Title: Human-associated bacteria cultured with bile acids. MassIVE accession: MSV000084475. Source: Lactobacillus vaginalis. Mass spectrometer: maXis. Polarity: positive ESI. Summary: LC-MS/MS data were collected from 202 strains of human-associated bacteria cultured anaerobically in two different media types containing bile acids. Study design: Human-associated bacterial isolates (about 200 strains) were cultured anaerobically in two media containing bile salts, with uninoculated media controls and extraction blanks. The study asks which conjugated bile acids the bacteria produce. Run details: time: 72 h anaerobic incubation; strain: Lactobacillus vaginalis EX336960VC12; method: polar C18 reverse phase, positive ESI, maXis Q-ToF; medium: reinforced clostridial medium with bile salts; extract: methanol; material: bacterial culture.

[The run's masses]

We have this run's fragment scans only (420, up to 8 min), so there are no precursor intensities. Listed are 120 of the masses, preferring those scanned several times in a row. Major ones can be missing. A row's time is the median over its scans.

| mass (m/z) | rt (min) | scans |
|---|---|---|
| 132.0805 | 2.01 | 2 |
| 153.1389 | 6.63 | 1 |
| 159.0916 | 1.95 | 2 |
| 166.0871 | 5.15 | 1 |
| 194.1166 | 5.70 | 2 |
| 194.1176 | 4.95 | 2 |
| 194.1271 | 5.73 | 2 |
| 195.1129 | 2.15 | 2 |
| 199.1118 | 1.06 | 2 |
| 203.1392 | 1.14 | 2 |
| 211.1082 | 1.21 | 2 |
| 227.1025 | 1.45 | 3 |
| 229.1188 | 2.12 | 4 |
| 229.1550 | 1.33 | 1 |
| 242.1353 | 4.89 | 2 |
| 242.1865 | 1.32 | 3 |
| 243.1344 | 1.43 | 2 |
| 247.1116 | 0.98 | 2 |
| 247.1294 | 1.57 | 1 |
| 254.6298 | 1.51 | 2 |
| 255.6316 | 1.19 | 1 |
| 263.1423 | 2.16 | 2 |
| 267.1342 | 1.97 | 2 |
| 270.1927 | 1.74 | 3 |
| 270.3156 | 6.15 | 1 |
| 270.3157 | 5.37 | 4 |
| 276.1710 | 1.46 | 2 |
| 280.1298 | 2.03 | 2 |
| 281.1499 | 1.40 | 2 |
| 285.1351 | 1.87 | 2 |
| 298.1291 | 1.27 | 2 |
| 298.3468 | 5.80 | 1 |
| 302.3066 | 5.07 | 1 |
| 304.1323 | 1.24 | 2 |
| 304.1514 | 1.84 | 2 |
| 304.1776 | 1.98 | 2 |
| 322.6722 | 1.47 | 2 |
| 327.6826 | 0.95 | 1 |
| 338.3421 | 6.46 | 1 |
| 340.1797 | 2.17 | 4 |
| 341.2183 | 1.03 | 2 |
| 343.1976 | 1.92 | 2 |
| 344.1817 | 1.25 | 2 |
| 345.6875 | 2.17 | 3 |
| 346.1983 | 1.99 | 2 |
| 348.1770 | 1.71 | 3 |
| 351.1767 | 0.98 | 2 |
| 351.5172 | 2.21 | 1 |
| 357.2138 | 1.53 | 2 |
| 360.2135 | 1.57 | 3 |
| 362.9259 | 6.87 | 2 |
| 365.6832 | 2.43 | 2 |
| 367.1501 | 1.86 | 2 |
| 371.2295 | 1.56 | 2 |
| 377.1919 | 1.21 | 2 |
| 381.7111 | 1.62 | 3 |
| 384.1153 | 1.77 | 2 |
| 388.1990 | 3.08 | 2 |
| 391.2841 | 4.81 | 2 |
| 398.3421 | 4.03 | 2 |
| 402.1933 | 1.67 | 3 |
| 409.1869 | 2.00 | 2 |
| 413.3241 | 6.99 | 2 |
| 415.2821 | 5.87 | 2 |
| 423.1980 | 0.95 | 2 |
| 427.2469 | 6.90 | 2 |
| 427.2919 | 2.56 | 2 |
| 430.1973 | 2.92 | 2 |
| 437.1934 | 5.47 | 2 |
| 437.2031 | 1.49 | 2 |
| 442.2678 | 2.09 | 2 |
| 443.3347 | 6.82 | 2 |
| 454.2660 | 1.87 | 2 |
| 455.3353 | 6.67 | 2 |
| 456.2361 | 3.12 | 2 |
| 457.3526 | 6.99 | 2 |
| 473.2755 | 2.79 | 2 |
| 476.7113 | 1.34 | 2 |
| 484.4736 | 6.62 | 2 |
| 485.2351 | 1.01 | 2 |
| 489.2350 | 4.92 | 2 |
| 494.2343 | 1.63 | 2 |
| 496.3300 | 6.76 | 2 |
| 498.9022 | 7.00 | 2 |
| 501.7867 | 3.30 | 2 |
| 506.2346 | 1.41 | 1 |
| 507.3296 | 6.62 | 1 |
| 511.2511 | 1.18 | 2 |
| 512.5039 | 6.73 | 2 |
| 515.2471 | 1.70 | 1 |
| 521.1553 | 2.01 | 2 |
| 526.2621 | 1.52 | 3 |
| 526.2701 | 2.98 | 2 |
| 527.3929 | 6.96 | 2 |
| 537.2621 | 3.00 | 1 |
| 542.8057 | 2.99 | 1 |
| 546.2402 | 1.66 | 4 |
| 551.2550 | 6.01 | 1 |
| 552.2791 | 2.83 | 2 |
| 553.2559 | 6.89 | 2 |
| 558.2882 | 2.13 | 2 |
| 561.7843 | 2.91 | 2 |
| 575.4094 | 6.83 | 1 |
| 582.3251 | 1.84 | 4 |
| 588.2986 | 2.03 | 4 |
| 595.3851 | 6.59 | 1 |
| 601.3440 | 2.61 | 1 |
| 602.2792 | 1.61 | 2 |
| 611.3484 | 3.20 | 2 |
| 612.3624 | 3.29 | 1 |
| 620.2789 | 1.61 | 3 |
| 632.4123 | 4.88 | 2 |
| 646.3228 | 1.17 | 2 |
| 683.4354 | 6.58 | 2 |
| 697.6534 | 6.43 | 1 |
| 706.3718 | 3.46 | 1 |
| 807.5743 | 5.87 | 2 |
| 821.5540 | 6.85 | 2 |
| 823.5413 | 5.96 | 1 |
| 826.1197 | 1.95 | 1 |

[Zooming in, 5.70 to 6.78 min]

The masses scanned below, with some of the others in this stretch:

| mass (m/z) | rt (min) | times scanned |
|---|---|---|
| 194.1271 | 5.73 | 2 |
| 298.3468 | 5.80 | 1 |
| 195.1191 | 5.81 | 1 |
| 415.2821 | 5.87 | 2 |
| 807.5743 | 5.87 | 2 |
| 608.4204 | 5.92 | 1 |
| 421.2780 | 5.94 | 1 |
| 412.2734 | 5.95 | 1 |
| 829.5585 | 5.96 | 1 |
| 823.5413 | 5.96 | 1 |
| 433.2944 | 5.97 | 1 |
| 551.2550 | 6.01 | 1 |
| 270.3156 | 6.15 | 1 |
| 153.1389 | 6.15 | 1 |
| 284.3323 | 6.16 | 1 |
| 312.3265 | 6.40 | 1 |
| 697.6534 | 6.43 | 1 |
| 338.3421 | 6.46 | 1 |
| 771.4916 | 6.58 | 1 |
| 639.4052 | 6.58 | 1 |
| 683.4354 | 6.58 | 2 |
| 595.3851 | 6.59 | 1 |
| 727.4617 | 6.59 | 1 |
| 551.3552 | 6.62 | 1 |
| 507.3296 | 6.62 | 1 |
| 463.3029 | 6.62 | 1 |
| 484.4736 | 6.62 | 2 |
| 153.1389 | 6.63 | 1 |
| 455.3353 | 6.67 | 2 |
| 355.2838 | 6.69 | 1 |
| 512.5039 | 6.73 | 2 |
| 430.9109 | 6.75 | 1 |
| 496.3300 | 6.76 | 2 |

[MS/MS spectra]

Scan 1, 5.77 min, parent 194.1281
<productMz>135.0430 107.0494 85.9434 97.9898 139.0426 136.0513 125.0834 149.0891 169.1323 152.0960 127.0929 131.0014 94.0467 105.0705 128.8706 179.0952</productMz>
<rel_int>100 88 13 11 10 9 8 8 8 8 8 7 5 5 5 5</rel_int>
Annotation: Best ion formula, uncertain: C10H16N3O+. This spectrum alone may not be enough to confirm it.

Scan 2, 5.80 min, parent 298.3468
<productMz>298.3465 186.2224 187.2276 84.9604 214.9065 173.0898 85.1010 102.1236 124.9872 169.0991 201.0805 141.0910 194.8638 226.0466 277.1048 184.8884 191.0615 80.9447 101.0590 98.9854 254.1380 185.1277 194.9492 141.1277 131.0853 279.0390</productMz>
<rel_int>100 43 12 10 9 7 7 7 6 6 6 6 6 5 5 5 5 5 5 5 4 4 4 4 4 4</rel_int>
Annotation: Ion formula C20H44N+; adduct and structure open.

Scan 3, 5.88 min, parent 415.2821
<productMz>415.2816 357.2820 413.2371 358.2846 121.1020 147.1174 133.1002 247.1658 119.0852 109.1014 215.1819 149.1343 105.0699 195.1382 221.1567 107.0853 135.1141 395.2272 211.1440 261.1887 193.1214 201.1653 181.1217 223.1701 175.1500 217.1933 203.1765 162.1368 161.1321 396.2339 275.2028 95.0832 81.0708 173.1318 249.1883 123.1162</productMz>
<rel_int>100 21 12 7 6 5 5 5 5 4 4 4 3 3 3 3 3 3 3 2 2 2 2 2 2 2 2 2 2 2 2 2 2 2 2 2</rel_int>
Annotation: Ion formula C24H40NaO4+; adduct and structure open. A better scan would help confirm this.

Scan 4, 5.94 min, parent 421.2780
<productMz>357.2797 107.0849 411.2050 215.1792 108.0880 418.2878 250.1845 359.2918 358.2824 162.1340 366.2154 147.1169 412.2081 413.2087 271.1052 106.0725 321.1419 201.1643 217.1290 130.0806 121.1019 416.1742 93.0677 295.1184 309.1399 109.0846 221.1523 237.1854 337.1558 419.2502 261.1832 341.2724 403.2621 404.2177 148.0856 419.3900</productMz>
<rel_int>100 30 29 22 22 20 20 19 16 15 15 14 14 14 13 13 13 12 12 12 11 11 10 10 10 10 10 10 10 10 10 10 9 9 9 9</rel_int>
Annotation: By mass alone: 147.1169 C11H15+, 121.1019 C9H13+, 107.0849 C8H11+.

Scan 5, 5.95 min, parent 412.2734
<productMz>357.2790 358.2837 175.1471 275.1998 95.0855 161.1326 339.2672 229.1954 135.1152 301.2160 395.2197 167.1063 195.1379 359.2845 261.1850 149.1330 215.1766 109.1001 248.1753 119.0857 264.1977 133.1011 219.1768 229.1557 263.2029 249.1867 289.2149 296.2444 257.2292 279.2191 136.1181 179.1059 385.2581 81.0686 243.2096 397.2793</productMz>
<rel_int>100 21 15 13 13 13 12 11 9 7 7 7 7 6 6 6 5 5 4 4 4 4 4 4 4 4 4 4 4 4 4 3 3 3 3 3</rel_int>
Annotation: By mass alone: 161.1326 C12H17+, 149.1330 C11H17+, 95.0855 C7H11+.

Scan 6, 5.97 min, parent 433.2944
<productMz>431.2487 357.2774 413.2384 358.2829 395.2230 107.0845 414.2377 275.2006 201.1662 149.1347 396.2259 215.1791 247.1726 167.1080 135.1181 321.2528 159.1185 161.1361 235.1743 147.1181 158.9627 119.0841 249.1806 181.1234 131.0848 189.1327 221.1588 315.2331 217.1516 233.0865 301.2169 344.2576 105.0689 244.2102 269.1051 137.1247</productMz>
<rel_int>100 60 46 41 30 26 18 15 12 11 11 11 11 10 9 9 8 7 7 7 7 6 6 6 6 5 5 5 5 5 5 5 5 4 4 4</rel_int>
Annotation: Best ion formula, uncertain: C24H42NaO5+. Another ion of the same compound would help confirm this. Much of the strong signal is not assigned to this ion.

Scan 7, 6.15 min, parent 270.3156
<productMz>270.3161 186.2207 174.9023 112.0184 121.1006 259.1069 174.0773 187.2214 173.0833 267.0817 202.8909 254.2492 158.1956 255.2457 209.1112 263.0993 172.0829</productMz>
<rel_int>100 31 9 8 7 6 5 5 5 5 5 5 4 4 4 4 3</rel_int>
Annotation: Ion formula C18H40N+; adduct and structure open.

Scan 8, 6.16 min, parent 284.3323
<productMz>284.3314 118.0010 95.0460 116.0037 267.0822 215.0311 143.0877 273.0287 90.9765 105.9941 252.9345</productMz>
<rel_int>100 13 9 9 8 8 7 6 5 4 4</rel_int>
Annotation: Best ion formula, uncertain: C19H42N+. A better scan would help confirm this.

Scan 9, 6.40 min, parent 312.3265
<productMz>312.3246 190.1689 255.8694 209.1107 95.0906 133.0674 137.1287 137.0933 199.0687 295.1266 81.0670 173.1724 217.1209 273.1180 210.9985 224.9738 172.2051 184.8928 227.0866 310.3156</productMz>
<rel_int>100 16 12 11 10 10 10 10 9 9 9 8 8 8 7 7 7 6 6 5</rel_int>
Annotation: Best ion formula, uncertain: C20H42NO+. A better scan would help confirm this.

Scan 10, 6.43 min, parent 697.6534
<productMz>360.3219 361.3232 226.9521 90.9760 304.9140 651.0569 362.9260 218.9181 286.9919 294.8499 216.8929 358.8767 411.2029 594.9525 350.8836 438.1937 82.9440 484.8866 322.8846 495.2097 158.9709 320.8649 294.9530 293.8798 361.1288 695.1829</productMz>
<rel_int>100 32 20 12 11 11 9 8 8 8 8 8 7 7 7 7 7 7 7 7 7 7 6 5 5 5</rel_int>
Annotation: Best ion formula, uncertain: C44H86N2NaO2+. A better scan would help confirm this.
Annotated peaks:
  360.3219 C22H43NNaO+

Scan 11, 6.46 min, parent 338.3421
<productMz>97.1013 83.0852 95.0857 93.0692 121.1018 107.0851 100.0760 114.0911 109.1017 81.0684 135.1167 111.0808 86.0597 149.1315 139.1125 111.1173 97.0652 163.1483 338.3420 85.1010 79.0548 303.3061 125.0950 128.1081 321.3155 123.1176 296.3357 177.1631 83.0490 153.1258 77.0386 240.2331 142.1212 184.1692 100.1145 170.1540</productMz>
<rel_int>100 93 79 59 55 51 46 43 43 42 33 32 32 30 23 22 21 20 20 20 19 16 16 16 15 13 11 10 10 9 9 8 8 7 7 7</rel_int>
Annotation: Ion C22H44NO+, likely [M+H]+ of C22H43NO; structure open.
Annotated peaks:
  77.0386 C6H5+
  79.0548 C6H7+
  83.0490 C5H7O+
  83.0852 C6H11+
  85.1010 C6H13+
  86.0597 C4H8NO+
  93.0692 C7H9+
  95.0857 C7H11+
  97.0652 C6H9O+
  97.1013 C7H13+
  100.0760 C5H10NO+
  107.0851 C8H11+
  109.1017 C8H13+
  111.0808 C7H11O+
  111.1173 C8H15+
  114.0911 C6H12NO+
  121.1018 C9H13+
  123.1176 C9H15+
  135.1167 C10H15+
  139.1125 C9H15O+
  149.1315 C11H17+
  163.1483 C12H19+
  170.1540 C10H20NO+
  177.1631 C13H21+
  184.1692 C11H22NO+
  240.2331 C15H30NO+ (C7H14 lost)
  303.3061 C22H39+ (H2O + NH3 lost)
  321.3155 C22H41O+ (NH3 lost)
  338.3420 C22H44NO+ precursor

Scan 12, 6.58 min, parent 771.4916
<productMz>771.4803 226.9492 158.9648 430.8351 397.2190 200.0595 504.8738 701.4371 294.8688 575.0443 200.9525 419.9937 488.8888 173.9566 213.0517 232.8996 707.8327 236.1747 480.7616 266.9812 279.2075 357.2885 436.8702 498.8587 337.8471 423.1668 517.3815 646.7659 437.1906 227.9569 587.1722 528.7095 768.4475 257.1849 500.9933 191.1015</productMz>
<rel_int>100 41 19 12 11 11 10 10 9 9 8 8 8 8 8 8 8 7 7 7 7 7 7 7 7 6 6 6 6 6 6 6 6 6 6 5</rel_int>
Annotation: Best ion formula, uncertain: C40H72N2O10P+. A better scan would help confirm this.

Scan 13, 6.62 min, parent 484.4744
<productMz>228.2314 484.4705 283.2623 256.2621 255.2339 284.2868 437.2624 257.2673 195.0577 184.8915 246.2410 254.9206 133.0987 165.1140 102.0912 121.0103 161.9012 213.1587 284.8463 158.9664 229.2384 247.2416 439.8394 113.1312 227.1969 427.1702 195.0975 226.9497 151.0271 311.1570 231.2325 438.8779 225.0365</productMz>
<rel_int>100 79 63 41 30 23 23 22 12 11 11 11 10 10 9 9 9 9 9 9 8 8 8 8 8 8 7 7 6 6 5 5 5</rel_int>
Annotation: A weak lead: Cer 30:0;O2, C30H61NO3, [M+H]+. A better scan would help confirm this.
Annotated peaks:
  102.0912 C5H12NO+
  228.2314 C14H30NO+
  231.2325 C14H31O2+
  247.2416 C18H31+
  256.2621 C16H34NO+
  283.2623 C18H35O2+
  484.4705 C30H62NO3+ precursor

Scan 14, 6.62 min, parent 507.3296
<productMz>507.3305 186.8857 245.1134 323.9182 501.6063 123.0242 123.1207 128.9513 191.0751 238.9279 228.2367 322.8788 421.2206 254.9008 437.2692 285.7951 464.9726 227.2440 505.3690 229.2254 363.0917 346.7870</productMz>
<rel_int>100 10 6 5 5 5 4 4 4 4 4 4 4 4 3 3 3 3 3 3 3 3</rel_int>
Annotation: Best ion formula, uncertain: C29H47O7+. A better scan would help confirm this.

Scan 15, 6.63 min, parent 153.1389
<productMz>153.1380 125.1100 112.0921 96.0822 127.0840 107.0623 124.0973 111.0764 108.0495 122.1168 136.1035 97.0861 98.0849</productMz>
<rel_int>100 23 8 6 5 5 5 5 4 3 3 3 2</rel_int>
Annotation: Ion formula C9H17N2+; adduct and structure open.

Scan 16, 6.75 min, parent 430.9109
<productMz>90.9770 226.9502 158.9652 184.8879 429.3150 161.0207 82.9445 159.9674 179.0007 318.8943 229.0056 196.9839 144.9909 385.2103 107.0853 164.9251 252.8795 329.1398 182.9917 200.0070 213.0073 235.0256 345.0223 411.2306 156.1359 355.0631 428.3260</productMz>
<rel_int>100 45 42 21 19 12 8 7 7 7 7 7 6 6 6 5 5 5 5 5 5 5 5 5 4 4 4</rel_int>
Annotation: Reads as salt cluster ion.

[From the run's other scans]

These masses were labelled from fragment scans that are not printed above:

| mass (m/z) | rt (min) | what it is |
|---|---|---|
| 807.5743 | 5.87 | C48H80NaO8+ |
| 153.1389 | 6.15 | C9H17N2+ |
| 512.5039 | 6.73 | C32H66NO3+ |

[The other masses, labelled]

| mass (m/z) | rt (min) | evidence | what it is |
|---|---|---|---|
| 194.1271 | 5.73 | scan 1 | tentatively C10H16N3O+ |
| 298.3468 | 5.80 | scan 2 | probably C20H44N+ |
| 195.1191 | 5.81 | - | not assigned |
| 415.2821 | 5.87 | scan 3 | probably C24H40NaO4+ |
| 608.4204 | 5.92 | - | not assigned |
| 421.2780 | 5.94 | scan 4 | not assigned |
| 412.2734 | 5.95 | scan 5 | not assigned |
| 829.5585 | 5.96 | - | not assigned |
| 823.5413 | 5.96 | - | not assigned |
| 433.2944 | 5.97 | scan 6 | tentatively C24H42NaO5+ (the spectrum may be mixed) |
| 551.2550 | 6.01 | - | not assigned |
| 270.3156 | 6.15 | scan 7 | probably C18H40N+ |
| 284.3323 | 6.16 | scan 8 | tentatively C19H42N+ |
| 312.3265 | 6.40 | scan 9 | tentatively C20H42NO+ |
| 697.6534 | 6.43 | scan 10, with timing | probably [2M+Na]+ of the molecule that gives 338.3421 (C22H43NO) |
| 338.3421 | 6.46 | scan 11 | probably C22H43NO [M+H]+ |
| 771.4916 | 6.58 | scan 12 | tentatively C40H72N2O10P+ |
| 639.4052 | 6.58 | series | likely an ethoxylated polymer, in a series with steps of C2H4O |
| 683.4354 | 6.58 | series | likely an ethoxylated polymer, in a series with steps of C2H4O |
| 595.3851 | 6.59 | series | likely an ethoxylated polymer, in a series with steps of C2H4O |
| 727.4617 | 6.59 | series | likely an ethoxylated polymer, in a series with steps of C2H4O |
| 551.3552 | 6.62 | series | likely an ethoxylated polymer, in a series with steps of C2H4O |
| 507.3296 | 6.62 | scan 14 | tentatively C29H47O7+, in a PEG-type series, so probably a contaminant |
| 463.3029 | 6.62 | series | likely an ethoxylated polymer, in a series with steps of C2H4O |
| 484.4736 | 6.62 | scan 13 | tentatively Cer 30:0;O2, C30H61NO3 [M+H]+ |
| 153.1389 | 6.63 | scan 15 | probably C9H17N2+ |
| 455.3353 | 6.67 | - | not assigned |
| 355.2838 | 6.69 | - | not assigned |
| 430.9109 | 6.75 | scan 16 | probably a salt cluster ion |
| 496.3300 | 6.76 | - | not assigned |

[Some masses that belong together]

- At 6.46 min, 2 masses probably come from one molecule, C22H43NO: 338.3421 [M+H]+ and 697.6534 [2M+Na]+.